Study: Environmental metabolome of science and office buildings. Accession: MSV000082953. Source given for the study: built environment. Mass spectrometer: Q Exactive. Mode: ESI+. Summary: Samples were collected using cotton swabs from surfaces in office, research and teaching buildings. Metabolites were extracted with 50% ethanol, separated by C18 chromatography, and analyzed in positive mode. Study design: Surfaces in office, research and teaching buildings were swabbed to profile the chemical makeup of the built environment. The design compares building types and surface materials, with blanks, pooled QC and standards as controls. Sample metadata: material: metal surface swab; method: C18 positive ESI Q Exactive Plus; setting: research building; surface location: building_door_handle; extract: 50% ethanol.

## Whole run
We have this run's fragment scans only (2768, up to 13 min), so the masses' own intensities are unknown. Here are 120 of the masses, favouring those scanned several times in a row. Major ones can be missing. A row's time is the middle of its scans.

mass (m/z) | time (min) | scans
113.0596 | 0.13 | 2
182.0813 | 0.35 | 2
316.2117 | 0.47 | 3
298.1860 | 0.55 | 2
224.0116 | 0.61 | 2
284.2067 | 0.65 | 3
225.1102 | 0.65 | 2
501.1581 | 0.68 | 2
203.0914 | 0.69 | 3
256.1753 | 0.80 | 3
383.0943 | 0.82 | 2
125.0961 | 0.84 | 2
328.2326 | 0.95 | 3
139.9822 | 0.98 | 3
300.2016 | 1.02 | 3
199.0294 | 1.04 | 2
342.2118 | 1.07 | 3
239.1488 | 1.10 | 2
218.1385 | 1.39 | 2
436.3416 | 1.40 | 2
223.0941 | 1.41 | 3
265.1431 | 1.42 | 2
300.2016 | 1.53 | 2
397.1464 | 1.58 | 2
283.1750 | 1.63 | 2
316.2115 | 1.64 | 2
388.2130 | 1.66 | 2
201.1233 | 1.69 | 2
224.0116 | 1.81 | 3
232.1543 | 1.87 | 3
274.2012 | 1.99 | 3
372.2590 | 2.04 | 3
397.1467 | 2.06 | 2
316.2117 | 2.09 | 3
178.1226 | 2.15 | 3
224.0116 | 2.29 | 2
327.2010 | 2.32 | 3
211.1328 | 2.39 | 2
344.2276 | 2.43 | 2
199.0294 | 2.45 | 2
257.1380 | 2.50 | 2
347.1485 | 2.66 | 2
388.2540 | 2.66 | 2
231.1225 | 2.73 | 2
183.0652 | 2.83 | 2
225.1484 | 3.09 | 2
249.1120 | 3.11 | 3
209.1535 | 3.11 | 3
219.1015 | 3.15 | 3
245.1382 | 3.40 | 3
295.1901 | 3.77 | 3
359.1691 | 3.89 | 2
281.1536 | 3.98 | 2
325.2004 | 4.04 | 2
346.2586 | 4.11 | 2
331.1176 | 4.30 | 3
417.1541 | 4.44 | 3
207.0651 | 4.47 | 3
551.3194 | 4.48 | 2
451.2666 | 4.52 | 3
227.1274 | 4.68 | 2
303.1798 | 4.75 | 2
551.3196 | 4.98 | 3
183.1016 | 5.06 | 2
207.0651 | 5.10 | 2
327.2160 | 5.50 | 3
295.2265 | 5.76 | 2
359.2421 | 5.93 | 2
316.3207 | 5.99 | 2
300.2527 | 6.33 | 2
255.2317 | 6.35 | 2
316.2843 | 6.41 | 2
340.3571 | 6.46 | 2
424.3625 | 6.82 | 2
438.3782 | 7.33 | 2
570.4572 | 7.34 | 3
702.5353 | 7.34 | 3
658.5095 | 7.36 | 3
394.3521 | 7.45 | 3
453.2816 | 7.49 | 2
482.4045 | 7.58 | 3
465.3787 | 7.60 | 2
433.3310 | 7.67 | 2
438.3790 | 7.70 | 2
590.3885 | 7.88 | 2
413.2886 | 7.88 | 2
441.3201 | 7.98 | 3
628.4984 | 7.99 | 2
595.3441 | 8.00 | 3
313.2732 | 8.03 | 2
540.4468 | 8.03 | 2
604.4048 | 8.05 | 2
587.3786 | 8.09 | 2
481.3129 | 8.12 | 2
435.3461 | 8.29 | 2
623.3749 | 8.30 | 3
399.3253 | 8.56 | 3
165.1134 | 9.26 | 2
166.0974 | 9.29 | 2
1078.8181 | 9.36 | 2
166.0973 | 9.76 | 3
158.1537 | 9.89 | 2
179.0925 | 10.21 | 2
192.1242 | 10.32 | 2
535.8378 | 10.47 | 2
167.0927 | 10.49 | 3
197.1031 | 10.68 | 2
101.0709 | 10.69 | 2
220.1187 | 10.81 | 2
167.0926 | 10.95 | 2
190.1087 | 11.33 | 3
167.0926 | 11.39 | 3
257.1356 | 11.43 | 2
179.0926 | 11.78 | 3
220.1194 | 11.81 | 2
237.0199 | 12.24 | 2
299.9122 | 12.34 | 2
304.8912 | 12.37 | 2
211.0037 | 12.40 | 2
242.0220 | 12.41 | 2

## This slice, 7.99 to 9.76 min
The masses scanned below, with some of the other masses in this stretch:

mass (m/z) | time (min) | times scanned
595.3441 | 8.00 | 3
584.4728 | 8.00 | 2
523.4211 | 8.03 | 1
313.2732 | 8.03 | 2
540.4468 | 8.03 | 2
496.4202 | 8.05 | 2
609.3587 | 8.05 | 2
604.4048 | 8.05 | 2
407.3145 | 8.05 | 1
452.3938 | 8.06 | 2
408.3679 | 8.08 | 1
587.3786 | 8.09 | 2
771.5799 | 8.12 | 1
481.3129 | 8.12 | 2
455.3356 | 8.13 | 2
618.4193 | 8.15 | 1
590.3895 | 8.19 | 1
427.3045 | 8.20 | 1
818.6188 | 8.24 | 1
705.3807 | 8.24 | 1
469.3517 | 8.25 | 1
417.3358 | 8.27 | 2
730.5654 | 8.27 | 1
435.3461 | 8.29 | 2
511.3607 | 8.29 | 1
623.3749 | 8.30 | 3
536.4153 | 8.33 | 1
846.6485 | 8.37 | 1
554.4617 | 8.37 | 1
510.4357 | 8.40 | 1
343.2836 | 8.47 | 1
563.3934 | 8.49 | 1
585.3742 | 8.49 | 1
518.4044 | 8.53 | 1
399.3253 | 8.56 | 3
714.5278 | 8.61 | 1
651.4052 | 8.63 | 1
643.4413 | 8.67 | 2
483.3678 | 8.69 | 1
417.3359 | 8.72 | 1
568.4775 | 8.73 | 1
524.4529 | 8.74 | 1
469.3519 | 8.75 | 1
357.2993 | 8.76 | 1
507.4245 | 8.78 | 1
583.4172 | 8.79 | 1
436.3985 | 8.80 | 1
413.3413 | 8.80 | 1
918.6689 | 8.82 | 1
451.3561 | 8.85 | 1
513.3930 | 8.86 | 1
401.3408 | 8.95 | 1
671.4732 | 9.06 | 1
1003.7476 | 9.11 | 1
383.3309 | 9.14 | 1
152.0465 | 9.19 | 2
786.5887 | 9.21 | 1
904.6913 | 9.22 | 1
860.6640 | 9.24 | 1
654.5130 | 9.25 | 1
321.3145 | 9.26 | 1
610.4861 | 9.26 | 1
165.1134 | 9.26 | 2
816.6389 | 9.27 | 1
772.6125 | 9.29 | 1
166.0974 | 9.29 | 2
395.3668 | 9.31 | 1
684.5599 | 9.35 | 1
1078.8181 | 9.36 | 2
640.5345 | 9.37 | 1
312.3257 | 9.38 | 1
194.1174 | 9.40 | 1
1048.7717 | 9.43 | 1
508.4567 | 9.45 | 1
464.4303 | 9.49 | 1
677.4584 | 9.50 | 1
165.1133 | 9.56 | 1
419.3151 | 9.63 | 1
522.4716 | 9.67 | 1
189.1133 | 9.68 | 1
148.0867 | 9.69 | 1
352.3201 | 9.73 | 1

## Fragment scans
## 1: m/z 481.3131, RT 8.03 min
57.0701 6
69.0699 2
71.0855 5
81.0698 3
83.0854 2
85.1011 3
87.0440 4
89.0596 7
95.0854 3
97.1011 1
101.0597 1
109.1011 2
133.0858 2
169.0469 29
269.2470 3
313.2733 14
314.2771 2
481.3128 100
Ion formula probably C25H46NaO7+.
Annotated peaks: 57.0701: C4H9+ | 69.0699: C5H9+ | 71.0855: C5H11+ | 81.0698: C6H9+ | 83.0854: C6H11+ | 85.1011: C6H13+ | 87.0440: C4H7O2+ | 95.0854: C7H11+ | 97.1011: C7H13+ | 101.0597: C5H9O2+ | 109.1011: C8H13+ | 169.0469: C6H10NaO4+ | 269.2470: C17H33O2+ | 313.2733: C19H37O3+ | 481.3128: C25H46NaO7+ (precursor)

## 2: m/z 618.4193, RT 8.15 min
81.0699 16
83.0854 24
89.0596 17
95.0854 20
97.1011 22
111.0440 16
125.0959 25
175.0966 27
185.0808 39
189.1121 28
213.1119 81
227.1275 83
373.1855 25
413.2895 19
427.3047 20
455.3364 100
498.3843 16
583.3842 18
Small ions: 125.0959 C8H13O+, 111.0440 C6H7O2+, 97.1011 C7H13+, 95.0854 C7H11+, 89.0596 C4H9O2+, 83.0854 C6H11+, 81.0699 C6H9+. Ranked ion formulas (unconfirmed): C32H60NO10+ 0.38.

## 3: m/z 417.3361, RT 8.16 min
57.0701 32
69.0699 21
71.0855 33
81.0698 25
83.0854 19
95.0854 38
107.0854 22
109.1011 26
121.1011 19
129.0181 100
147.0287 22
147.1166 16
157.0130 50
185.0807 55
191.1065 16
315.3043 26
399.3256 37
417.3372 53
The ion is C27H45O3+.
Annotated peaks: 57.0701: C4H9+ | 69.0699: C5H9+ | 71.0855: C5H11+ | 81.0698: C6H9+ | 83.0854: C6H11+ | 95.0854: C7H11+ | 107.0854: C8H11+ | 109.1011: C8H13+ | 121.1011: C9H13+ | 147.1166: C11H15+ | 191.1065: C12H15O2+ | 315.3043: C23H39+ | 399.3256: C27H43O2+ (H2O lost) | 417.3372: C27H45O3+ (precursor)

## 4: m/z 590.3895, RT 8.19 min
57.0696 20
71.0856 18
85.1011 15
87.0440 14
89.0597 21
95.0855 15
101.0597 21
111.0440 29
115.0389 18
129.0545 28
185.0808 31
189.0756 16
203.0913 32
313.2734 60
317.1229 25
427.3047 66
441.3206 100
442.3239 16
Ion formula probably C30H56NO10+.
Annotated peaks: 57.0696: C4H9+ | 71.0856: C5H11+ | 85.1011: C6H13+ | 87.0440: C4H7O2+ | 89.0597: C4H9O2+ | 95.0855: C7H11+ | 101.0597: C5H9O2+ | 111.0440: C6H7O2+ | 115.0389: C5H7O3+ | 129.0545: C6H9O3+ | 185.0808: C9H13O4+ | 189.0756: C8H13O5+ | 203.0913: C9H15O5+ | 313.2734: C19H37O3+ | 317.1229: C14H21O8+ | 427.3047: C24H43O6+ | 441.3206: C25H45O6+

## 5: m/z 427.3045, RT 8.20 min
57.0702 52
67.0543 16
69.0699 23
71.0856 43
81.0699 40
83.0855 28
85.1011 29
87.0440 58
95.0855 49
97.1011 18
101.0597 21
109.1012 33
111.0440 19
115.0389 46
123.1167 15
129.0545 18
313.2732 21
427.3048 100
Ion formula probably C24H43O6+.
Annotated peaks: 57.0702: C4H9+ | 67.0543: C5H7+ | 69.0699: C5H9+ | 71.0856: C5H11+ | 81.0699: C6H9+ | 83.0855: C6H11+ | 85.1011: C6H13+ | 87.0440: C4H7O2+ | 95.0855: C7H11+ | 97.1011: C7H13+ | 101.0597: C5H9O2+ | 109.1012: C8H13+ | 111.0440: C6H7O2+ | 115.0389: C5H7O3+ | 123.1167: C9H15+ | 129.0545: C6H9O3+ | 313.2732: C19H37O3+ | 427.3048: C24H43O6+ (precursor)

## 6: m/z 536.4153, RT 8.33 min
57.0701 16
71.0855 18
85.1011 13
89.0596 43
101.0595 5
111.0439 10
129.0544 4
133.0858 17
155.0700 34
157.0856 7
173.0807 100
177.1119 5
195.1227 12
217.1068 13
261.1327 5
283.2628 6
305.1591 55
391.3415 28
Likely formula C28H54O8 ([M+NH4]+, ion C28H58NO8+). Class: Fatty Acyls.
Ranked candidates for C28H54O8 [M+NH4]+: 0.18 CCCCCCCCCCCCCCOCCOCCOCCOCCOC(=O)CCCCC(=O)O (in silico) | 0.82 something else
Annotated peaks: 57.0701: C4H9+ | 71.0855: C5H11+ | 85.1011: C6H13+ | 101.0595: C5H9O2+ | 111.0439: C6H7O2+ | 129.0544: C6H9O3+ | 155.0700: C8H11O3+ | 157.0856: C8H13O3+ | 173.0807: C8H13O4+ | 195.1227: C8H19O5+ | 217.1068: C10H17O5+ | 261.1327: C12H21O6+ | 283.2628: C18H35O2+ | 391.3415: C22H47O5+

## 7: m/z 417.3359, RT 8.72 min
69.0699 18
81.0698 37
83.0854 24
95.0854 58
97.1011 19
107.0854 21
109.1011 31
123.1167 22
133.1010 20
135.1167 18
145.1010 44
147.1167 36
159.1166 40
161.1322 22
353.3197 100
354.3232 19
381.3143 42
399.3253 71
Level 3: related to the [M+H-H2O]+ ion of 7alpha-Hydroxycholesterol, CC(C)CCCC(C)C1CCC2C3C(O)C=C4CC(O)CCC4(C)C3CCC12C, with +O2 (+31.9898 Da). That gives C27H45O3+. The scaffold is a hypothesis.
Annotated peaks: 69.0699: C5H9+ | 81.0698: C6H9+ | 83.0854: C6H11+ | 95.0854: C7H11+ | 97.1011: C7H13+ | 107.0854: C8H11+ | 109.1011: C8H13+ | 123.1167: C9H15+ | 133.1010: C10H13+ | 135.1167: C10H15+ | 145.1010: C11H13+ | 147.1167: C11H15+ | 159.1166: C12H15+ | 161.1322: C12H17+ | 399.3253: C27H43O2+ (H2O lost)

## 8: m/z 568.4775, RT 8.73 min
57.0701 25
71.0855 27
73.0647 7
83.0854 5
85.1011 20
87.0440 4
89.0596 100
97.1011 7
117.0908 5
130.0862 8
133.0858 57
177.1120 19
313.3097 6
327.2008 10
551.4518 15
The ion is C30H66NO8+. Class: Organooxygen compounds.
Annotated peaks: 57.0701: C4H9+ | 71.0855: C5H11+ | 73.0647: C4H9O+ | 83.0854: C6H11+ | 85.1011: C6H13+ | 87.0440: C4H7O2+ | 97.1011: C7H13+ | 117.0908: C6H13O2+ | 327.2008: C14H31O8+ | 551.4518: C30H63O8+ (NH3 lost)

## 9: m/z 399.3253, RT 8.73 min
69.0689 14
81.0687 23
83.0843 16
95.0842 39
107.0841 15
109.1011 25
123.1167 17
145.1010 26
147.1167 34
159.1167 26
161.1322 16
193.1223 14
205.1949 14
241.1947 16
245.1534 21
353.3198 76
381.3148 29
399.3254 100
The ion is C27H43O2+.
Annotated peaks: 69.0689: C5H9+ | 109.1011: C8H13+ | 123.1167: C9H15+ | 145.1010: C11H13+ | 147.1167: C11H15+ | 159.1167: C12H15+ | 161.1322: C12H17+ | 193.1223: C12H17O2+ | 205.1949: C15H25+ | 241.1947: C18H25+ | 245.1534: C16H21O2+ | 353.3198: C26H41+ (CH2O2 lost) | 381.3148: C27H41O+ (H2O lost) | 399.3254: C27H43O2+ (precursor)

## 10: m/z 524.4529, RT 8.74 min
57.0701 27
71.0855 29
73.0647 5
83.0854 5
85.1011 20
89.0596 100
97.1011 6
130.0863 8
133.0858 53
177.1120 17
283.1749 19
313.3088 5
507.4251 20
Tentatively CCCCCCCCCCCCCCCCOCCOCCOCCOCCOCCOCCO or a related isomer (C28H58O7, [M+NH4]+). Class: Organooxygen compounds.
Annotated peaks: 57.0701: C4H9+ | 71.0855: C5H11+ | 73.0647: C4H9O+ | 83.0854: C6H11+ | 85.1011: C6H13+ | 97.1011: C7H13+ | 283.1749: C12H27O7+ | 507.4251: C28H59O7+ (NH3 lost)

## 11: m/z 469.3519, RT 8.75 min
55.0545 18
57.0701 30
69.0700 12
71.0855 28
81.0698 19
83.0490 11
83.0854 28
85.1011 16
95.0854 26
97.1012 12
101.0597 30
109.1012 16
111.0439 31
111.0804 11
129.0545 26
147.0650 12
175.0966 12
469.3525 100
Formula only (level 4): ion C27H49O6+; adduct uncertain.
Annotated peaks: 55.0545: C4H7+ | 57.0701: C4H9+ | 69.0700: C5H9+ | 71.0855: C5H11+ | 81.0698: C6H9+ | 83.0490: C5H7O+ | 83.0854: C6H11+ | 85.1011: C6H13+ | 95.0854: C7H11+ | 97.1012: C7H13+ | 101.0597: C5H9O2+ | 109.1012: C8H13+ | 111.0439: C6H7O2+ | 111.0804: C7H11O+ | 129.0545: C6H9O3+ | 147.0650: C6H11O4+ | 175.0966: C8H15O4+ | 469.3525: C27H49O6+ (precursor)

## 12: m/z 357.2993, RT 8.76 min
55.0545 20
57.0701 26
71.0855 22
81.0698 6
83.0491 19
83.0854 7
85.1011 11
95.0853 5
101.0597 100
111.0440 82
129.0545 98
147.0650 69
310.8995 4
Likely formula C21H40O4 ([M+H]+, ion C21H41O4+). Class: Fatty Acyls.
Annotated peaks: 55.0545: C4H7+ | 57.0701: C4H9+ | 71.0855: C5H11+ | 81.0698: C6H9+ | 83.0491: C5H7O+ | 83.0854: C6H11+ | 85.1011: C6H13+ | 95.0853: C7H11+ | 101.0597: C5H9O2+ | 111.0440: C6H7O2+ | 129.0545: C6H9O3+ | 147.0650: C6H11O4+

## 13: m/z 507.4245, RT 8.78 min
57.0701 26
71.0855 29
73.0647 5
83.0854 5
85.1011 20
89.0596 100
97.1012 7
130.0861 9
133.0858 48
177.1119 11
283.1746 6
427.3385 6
Comes out with scan 10, and the two masses fit one molecule, C28H58O7, as [M+NH4]+ there and [M+H]+ here. The ion is then C28H59O7+.
Ranked candidates for C28H58O7 [M+H]+: 0.27 CCCCCCCCCCCCCCCCOCCOCCOCCOCCOCCOCCO | 0.73 something else
Annotated peaks: 57.0701: C4H9+ | 71.0855: C5H11+ | 73.0647: C4H9O+ | 83.0854: C6H11+ | 85.1011: C6H13+ | 97.1012: C7H13+ | 283.1746: C12H27O7+

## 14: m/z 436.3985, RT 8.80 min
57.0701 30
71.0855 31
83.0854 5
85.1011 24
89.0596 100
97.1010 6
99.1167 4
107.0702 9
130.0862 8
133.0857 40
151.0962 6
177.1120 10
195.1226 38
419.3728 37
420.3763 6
Likely formula C24H50O5 ([M+NH4]+, ion C24H54NO5+). Class: Organooxygen compounds.
Ranked candidates for C24H50O5 [M+NH4]+: 0.43 2-[2-[2-(2-hexadecoxyethoxy)ethoxy]ethoxy]ethanol, CCCCCCCCCCCCCCCCOCCOCCOCCOCCO | 0.57 something else
Annotated peaks: 57.0701: C4H9+ | 71.0855: C5H11+ | 83.0854: C6H11+ | 85.1011: C6H13+ | 97.1010: C7H13+ | 99.1167: C7H15+ | 107.0702: C4H11O3+ | 151.0962: C6H15O4+ | 195.1226: C8H19O5+ | 419.3728: C24H51O5+ (NH3 lost)

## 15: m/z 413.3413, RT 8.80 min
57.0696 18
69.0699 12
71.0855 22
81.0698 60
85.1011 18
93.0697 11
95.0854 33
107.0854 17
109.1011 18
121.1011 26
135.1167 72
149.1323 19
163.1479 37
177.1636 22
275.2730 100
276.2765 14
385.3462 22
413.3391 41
The ion is C28H45O2+.
Annotated peaks: 57.0696: C4H9+ | 69.0699: C5H9+ | 71.0855: C5H11+ | 81.0698: C6H9+ | 85.1011: C6H13+ | 93.0697: C7H9+ | 95.0854: C7H11+ | 107.0854: C8H11+ | 109.1011: C8H13+ | 121.1011: C9H13+ | 135.1167: C10H15+ | 149.1323: C11H17+ | 163.1479: C12H19+ | 177.1636: C13H21+ | 275.2730: C20H35+ | 385.3462: C27H45O+ (CO lost) | 413.3391: C28H45O2+ (precursor)

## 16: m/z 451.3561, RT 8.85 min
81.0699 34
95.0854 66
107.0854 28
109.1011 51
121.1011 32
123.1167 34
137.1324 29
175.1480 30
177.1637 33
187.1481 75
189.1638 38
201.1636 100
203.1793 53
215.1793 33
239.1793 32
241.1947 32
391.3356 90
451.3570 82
methyl betulonate, C31H48O3, [M+H-H2O]+, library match (level 2). SMILES C=C(C)C1CCC2(C(=O)OC)CCC3(C)C(CCC4C5(C)CCC(=O)C(C)(C)C5CCC43C)C12. Compound class: Lipids and lipid-like molecules > Prenol lipids.
Annotated peaks: 81.0699: C6H9+ | 95.0854: C7H11+ | 107.0854: C8H11+ | 109.1011: C8H13+ | 121.1011: C9H13+ | 123.1167: C9H15+ | 137.1324: C10H17+ | 175.1480: C13H19+ | 177.1637: C13H21+ | 187.1481: C14H19+ | 189.1638: C14H21+ | 201.1636: C15H21+ | 203.1793: C15H23+ | 215.1793: C16H23+ | 239.1793: C18H23+ | 241.1947: C18H25+ | 391.3356: C29H43+ (C2H4O2 lost) | 451.3570: C31H47O2+ (precursor)

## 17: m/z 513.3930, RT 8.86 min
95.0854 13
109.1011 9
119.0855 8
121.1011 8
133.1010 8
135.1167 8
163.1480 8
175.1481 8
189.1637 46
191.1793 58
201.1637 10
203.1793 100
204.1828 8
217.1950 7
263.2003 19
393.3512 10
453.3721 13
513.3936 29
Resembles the [M+H]+ spectrum of Ursolic acid 3-acetate (CC(=O)OC1CCC2(C)C(CCC3(C)C2CC=C2C4C(C)C(C)CCC4(C(=O)O)CCC23C)C1(C)C, m/z 499.3782); the precursor differs by +CH2. Formula C33H52O4, [M+H]+. Likely change: one more CH2 (methylated form or homolog). The scaffold is a hypothesis.
Annotated peaks: 95.0854: C7H11+ | 109.1011: C8H13+ | 119.0855: C9H11+ | 121.1011: C9H13+ | 133.1010: C10H13+ | 135.1167: C10H15+ | 163.1480: C12H19+ | 175.1481: C13H19+ | 189.1637: C14H21+ | 191.1793: C14H23+ | 201.1637: C15H21+ | 203.1793: C15H23+ | 217.1950: C16H25+ | 263.2003: C17H27O2+ | 393.3512: C29H45+ | 453.3721: C31H49O2+ (C2H4O2 lost) | 513.3936: C33H53O4+ (precursor)

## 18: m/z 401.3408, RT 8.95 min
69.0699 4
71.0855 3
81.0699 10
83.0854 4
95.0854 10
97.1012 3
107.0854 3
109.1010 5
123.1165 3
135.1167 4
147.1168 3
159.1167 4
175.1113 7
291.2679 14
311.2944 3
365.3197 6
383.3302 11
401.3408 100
The ion is C27H45O2+. Class: Steroids and steroid derivatives.
Annotated peaks: 69.0699: C5H9+ | 71.0855: C5H11+ | 81.0699: C6H9+ | 83.0854: C6H11+ | 95.0854: C7H11+ | 97.1012: C7H13+ | 107.0854: C8H11+ | 109.1010: C8H13+ | 123.1165: C9H15+ | 135.1167: C10H15+ | 147.1168: C11H15+ | 159.1167: C12H15+ | 175.1113: C12H15O+ | 291.2679: C20H35O+ | 311.2944: C20H39O2+ (C7H6 lost) | 365.3197: C27H41+ (2 H2O lost) | 383.3302: C27H43O+ (H2O lost) | 401.3408: C27H45O2+ (precursor)

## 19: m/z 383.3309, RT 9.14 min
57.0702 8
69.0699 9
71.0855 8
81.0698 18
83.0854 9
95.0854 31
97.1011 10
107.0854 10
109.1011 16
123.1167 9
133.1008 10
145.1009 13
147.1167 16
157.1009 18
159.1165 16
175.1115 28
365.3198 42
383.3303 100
The ion is C27H43O+. Class: Steroids and steroid derivatives.
Annotated peaks: 57.0702: C4H9+ | 69.0699: C5H9+ | 71.0855: C5H11+ | 81.0698: C6H9+ | 83.0854: C6H11+ | 95.0854: C7H11+ | 97.1011: C7H13+ | 107.0854: C8H11+ | 109.1011: C8H13+ | 123.1167: C9H15+ | 133.1008: C10H13+ | 145.1009: C11H13+ | 147.1167: C11H15+ | 157.1009: C12H13+ | 159.1165: C12H15+ | 175.1115: C12H15O+ | 365.3198: C27H41+ (H2O lost) | 383.3303: C27H43O+ (precursor)

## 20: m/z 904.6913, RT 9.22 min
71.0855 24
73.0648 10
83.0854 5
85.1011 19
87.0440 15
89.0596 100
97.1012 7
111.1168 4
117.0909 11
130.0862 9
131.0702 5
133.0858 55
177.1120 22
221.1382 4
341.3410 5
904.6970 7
Likely formula C46H94O15 ([M+NH4]+, ion C46H98NO15+). Class: Organooxygen compounds.
Ranked candidates for C46H94O15 [M+NH4]+: 0.49 CCCCCCCCCCCCCCCCCCOCCOCCOCCOCCOCCOCCOCCOCCOCCOCCOCCOCCOCCOCCO | 0.51 something else
Annotated peaks: 71.0855: C5H11+ | 73.0648: C4H9O+ | 83.0854: C6H11+ | 85.1011: C6H13+ | 87.0440: C4H7O2+ | 89.0596: C4H9O2+ | 97.1012: C7H13+ | 111.1168: C8H15+ | 117.0909: C6H13O2+ | 131.0702: C6H11O3+ | 133.0858: C6H13O3+ | 177.1120: C8H17O4+ | 221.1382: C10H21O5+ | 341.3410: C22H45O2+ | 904.6970: C46H98NO15+ (precursor)

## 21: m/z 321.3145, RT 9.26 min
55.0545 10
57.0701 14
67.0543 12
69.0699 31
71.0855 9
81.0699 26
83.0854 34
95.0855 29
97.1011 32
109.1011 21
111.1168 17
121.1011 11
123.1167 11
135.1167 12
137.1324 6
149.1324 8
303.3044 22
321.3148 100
The ion is C22H41O+. Class: Fatty Acyls.
Annotated peaks: 55.0545: C4H7+ | 57.0701: C4H9+ | 67.0543: C5H7+ | 69.0699: C5H9+ | 71.0855: C5H11+ | 81.0699: C6H9+ | 83.0854: C6H11+ | 95.0855: C7H11+ | 97.1011: C7H13+ | 109.1011: C8H13+ | 111.1168: C8H15+ | 121.1011: C9H13+ | 123.1167: C9H15+ | 135.1167: C10H15+ | 137.1324: C10H17+ | 149.1324: C11H17+ | 303.3044: C22H39+ (H2O lost) | 321.3148: C22H41O+ (precursor)

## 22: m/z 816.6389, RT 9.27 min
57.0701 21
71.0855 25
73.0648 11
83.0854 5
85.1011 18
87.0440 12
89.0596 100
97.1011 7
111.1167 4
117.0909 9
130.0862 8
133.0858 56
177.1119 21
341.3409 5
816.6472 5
Likely formula C42H86O13 ([M+NH4]+, ion C42H90NO13+). Class: Organooxygen compounds.
Ranked candidates for C42H86O13 [M+NH4]+: 0.49 CCCCCCCCCCCCCCCCCCOCCOCCOCCOCCOCCOCCOCCOCCOCCOCCOCCOCCO | 0.51 something else
Annotated peaks: 57.0701: C4H9+ | 71.0855: C5H11+ | 73.0648: C4H9O+ | 83.0854: C6H11+ | 85.1011: C6H13+ | 87.0440: C4H7O2+ | 89.0596: C4H9O2+ | 97.1011: C7H13+ | 111.1167: C8H15+ | 117.0909: C6H13O2+ | 133.0858: C6H13O3+ | 177.1119: C8H17O4+ | 341.3409: C22H45O2+ | 816.6472: C42H90NO13+ (precursor)

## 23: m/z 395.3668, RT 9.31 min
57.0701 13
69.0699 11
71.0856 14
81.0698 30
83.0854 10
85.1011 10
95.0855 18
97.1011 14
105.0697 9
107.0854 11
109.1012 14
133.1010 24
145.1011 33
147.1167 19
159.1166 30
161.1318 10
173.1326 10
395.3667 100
The ion is C29H47+. Class: Steroids and steroid derivatives.
Annotated peaks: 57.0701: C4H9+ | 69.0699: C5H9+ | 71.0856: C5H11+ | 81.0698: C6H9+ | 83.0854: C6H11+ | 85.1011: C6H13+ | 95.0855: C7H11+ | 97.1011: C7H13+ | 105.0697: C8H9+ | 107.0854: C8H11+ | 109.1012: C8H13+ | 133.1010: C10H13+ | 145.1011: C11H13+ | 147.1167: C11H15+ | 159.1166: C12H15+ | 161.1318: C12H17+ | 173.1326: C13H17+ | 395.3667: C29H47+ (precursor)

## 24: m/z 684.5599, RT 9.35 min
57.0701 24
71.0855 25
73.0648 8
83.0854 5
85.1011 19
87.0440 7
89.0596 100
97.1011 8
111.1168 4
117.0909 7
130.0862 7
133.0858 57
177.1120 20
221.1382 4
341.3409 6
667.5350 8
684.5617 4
The ion is C36H78NO10+. Class: Organooxygen compounds.
Annotated peaks: 57.0701: C4H9+ | 71.0855: C5H11+ | 73.0648: C4H9O+ | 83.0854: C6H11+ | 85.1011: C6H13+ | 87.0440: C4H7O2+ | 97.1011: C7H13+ | 111.1168: C8H15+ | 117.0909: C6H13O2+ | 341.3409: C22H45O2+ | 667.5350: C36H75O10+ (NH3 lost) | 684.5617: C36H78NO10+ (precursor)

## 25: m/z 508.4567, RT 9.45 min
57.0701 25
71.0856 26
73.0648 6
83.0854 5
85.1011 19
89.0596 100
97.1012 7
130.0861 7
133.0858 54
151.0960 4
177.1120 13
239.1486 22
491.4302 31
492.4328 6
Likely formula C28H58O6 ([M+NH4]+, ion C28H62NO6+). Class: Organooxygen compounds.
Ranked candidates for C28H58O6 [M+NH4]+: 0.49 2-[2-[2-[2-(2-octadecoxyethoxy)ethoxy]ethoxy]ethoxy]ethanol, CCCCCCCCCCCCCCCCCCOCCOCCOCCOCCOCCO | 0.51 something else
Annotated peaks: 57.0701: C4H9+ | 71.0856: C5H11+ | 73.0648: C4H9O+ | 83.0854: C6H11+ | 85.1011: C6H13+ | 97.1012: C7H13+ | 151.0960: C6H15O4+ | 239.1486: C10H23O6+ | 491.4302: C28H59O6+ (NH3 lost)

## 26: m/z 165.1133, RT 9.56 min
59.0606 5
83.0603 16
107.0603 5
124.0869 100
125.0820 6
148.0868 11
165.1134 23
The ion is C8H13N4+.
Annotated peaks: 59.0606: C2H7N2+ | 83.0603: C4H7N2+ (C4H6N2 lost) | 107.0603: C6H7N2+ (C2H6N2 lost) | 124.0869: C6H10N3+ (C2H3N lost) | 125.0820: C5H9N4+ (C3H4 lost) | 148.0868: C8H10N3+ (NH3 lost) | 165.1134: C8H13N4+ (precursor)

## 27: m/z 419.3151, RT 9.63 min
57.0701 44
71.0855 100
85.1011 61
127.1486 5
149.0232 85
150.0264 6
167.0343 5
The ion is C26H43O4+. Class: Benzene and substituted derivatives.
Annotated peaks: 57.0701: C4H9+ | 71.0855: C5H11+ | 85.1011: C6H13+ | 127.1486: C9H19+ | 149.0232: C8H5O3+ | 167.0343: C8H7O4+

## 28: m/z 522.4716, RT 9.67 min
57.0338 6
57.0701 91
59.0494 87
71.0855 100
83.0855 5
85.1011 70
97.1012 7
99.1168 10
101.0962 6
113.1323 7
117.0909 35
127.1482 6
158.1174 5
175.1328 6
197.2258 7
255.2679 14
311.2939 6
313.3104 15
Likely formula C29H60O6 ([M+NH4]+, ion C29H64NO6+). Class: Organooxygen compounds.
Ranked candidates for C29H60O6 [M+NH4]+: 0.15 CCCCCCCCCCCCCCOCC(C)OCC(C)OCC(C)OCC(C)OCC(C)O (in silico) | 0.85 something else
Annotated peaks: 57.0338: C3H5O+ | 57.0701: C4H9+ | 59.0494: C3H7O+ | 71.0855: C5H11+ | 83.0855: C6H11+ | 85.1011: C6H13+ | 97.1012: C7H13+ | 99.1168: C7H15+ | 101.0962: C6H13O+ | 113.1323: C8H17+ | 117.0909: C6H13O2+ | 127.1482: C9H19+ | 158.1174: C8H16NO2+ | 175.1328: C9H19O3+ | 197.2258: C14H29+ | 255.2679: C17H35O+

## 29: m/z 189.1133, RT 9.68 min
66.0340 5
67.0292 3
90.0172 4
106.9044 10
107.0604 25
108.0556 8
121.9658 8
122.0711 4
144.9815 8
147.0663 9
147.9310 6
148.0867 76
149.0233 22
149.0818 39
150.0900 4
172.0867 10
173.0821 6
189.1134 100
The ion is C10H13N4+.
Annotated peaks: 66.0340: C4H4N+ | 67.0292: C3H3N2+ | 107.0604: C6H7N2+ (C4H6N2 lost) | 108.0556: C5H6N3+ (C5H7N lost) | 122.0711: C6H8N3+ (C4H5N lost) | 147.0663: C7H7N4+ (C3H6 lost) | 148.0867: C8H10N3+ (C2H3N lost) | 149.0818: C7H9N4+ (C3H4 lost) | 172.0867: C10H10N3+ (NH3 lost) | 173.0821: C9H9N4+ (CH4 lost) | 189.1134: C10H13N4+ (precursor)

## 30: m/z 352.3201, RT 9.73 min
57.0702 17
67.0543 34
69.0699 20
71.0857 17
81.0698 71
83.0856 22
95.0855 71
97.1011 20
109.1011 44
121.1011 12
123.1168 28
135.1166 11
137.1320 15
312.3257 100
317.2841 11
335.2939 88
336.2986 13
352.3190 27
The ion is C22H42NO2+.
Annotated peaks: 57.0702: C4H9+ | 67.0543: C5H7+ | 69.0699: C5H9+ | 71.0857: C5H11+ | 81.0698: C6H9+ | 83.0856: C6H11+ | 95.0855: C7H11+ | 97.1011: C7H13+ | 109.1011: C8H13+ | 121.1011: C9H13+ | 123.1168: C9H15+ | 135.1166: C10H15+ | 137.1320: C10H17+ | 317.2841: C22H37O+ (H2O + NH3 lost) | 335.2939: C22H39O2+ (NH3 lost) | 352.3190: C22H42NO2+ (precursor)

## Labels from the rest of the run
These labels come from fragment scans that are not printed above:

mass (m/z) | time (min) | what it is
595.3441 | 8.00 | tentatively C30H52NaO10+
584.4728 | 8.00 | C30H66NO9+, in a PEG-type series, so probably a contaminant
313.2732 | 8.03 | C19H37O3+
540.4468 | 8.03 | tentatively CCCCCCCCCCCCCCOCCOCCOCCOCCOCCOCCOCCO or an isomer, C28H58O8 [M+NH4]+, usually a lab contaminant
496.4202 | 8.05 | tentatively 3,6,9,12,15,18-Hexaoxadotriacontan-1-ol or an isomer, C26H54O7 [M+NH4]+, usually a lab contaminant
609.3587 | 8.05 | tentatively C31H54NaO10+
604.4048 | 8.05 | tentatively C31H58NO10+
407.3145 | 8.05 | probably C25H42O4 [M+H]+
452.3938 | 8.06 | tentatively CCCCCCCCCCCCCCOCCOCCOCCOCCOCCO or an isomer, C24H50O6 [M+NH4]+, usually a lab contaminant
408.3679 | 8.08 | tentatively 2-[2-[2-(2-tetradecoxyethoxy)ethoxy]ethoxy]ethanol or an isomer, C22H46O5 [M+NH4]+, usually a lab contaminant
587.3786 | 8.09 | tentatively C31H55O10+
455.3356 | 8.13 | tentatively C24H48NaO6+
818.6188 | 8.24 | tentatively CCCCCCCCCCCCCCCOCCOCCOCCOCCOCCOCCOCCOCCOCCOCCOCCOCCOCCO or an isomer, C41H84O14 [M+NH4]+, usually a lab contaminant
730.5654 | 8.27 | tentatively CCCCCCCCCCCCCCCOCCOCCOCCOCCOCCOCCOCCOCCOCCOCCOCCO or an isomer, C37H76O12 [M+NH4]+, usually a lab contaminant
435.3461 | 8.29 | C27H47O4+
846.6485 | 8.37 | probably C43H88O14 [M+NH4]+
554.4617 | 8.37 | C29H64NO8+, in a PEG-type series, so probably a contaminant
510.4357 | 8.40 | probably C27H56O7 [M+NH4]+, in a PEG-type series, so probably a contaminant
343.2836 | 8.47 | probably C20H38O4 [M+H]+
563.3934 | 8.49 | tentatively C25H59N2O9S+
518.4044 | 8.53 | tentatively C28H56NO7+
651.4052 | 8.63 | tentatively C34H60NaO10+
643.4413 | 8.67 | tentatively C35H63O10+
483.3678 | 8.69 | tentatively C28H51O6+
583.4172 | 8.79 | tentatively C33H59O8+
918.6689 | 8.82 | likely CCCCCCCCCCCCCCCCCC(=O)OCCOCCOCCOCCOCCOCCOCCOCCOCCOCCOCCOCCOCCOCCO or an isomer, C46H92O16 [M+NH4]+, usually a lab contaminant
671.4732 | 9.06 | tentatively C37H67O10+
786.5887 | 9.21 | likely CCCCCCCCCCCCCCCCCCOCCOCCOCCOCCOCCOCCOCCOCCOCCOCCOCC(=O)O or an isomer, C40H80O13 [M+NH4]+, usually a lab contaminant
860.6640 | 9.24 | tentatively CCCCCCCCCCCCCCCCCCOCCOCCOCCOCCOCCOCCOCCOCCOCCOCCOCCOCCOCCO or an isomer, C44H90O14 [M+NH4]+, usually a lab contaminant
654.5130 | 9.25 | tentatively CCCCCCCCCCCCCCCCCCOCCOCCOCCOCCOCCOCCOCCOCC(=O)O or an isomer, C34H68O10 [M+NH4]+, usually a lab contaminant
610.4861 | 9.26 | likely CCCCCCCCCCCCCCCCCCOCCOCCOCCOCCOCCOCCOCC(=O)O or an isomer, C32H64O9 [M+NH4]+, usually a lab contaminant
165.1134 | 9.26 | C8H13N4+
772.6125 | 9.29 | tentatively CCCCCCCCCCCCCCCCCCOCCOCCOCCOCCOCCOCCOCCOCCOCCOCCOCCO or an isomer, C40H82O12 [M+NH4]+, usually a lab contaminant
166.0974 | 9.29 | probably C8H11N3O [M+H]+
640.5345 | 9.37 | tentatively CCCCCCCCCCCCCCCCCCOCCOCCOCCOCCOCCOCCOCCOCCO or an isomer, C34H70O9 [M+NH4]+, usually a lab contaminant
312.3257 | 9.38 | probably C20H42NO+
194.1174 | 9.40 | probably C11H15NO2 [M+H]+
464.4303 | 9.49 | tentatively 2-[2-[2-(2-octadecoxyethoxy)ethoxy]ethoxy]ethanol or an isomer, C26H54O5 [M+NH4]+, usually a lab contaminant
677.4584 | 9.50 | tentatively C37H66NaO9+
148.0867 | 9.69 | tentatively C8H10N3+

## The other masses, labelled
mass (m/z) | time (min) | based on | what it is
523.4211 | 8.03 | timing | probably [M+H]+ of the molecule that gives 540.4468 (tentatively CCCCCCCCCCCCCCOCCOCCOCCOCCOCCOCCOCCO or an isomer), usually a lab contaminant
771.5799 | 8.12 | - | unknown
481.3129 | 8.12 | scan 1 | tentatively C25H46NaO7+
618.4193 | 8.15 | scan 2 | unknown
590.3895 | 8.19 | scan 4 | tentatively C30H56NO10+
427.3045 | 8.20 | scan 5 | tentatively C24H43O6+
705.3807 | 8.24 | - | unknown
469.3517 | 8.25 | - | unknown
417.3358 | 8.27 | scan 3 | C27H45O3+
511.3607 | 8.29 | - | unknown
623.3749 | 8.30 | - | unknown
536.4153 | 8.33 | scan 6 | probably C28H54O8 [M+NH4]+
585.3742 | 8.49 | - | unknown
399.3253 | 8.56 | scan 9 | C27H43O2+
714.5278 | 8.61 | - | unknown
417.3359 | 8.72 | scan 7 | C27H45O3+
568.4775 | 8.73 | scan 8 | C30H66NO8+, in a PEG-type series, so probably a contaminant
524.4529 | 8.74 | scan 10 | tentatively CCCCCCCCCCCCCCCCOCCOCCOCCOCCOCCOCCO or an isomer, C28H58O7 [M+NH4]+, usually a lab contaminant
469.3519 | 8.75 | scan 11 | C27H49O6+
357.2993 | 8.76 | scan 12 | probably C21H40O4 [M+H]+
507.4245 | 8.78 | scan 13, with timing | probably [M+H]+ of the molecule that gives 524.4529 (tentatively CCCCCCCCCCCCCCCCOCCOCCOCCOCCOCCOCCO or an isomer), usually a lab contaminant
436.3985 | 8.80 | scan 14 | probably C24H50O5 [M+NH4]+
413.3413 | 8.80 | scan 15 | C28H45O2+
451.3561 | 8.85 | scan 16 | putatively methyl betulonate, C31H48O3 [M+H-H2O]+
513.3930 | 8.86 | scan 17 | probably C33H52O4 [M+H]+
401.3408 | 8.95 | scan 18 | C27H45O2+
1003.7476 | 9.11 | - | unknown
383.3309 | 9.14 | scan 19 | C27H43O+
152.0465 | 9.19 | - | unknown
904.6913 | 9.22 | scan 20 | probably C46H94O15 [M+NH4]+, in a PEG-type series, so probably a contaminant
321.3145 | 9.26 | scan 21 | C22H41O+
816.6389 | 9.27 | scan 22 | probably C42H86O13 [M+NH4]+, in a PEG-type series, so probably a contaminant
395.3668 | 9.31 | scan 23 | C29H47+
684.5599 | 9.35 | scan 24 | C36H78NO10+, in a PEG-type series, so probably a contaminant
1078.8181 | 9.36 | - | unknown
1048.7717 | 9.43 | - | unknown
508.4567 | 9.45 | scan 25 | probably C28H58O6 [M+NH4]+, in a PEG-type series, so probably a contaminant
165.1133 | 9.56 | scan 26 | C8H13N4+
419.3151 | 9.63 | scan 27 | C26H43O4+
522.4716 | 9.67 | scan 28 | probably C29H60O6 [M+NH4]+
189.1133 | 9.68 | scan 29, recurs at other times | C10H13N4+ (perhaps background, or a peak's tail)
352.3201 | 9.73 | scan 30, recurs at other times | C22H42NO2+ (perhaps background, or a peak's tail)

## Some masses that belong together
- At 8.03 min, 2 masses probably come from one molecule, tentatively CCCCCCCCCCCCCCOCCOCCOCCOCCOCCOCCOCCO or an isomer (C28H58O8), usually a lab contaminant: 540.4468 [M+NH4]+ and 523.4211 [M+H]+.
- At 8.74 min, 2 masses probably come from one molecule, tentatively CCCCCCCCCCCCCCCCOCCOCCOCCOCCOCCOCCO or an isomer (C28H58O7), usually a lab contaminant: 524.4529 [M+NH4]+ and 507.4245 [M+H]+.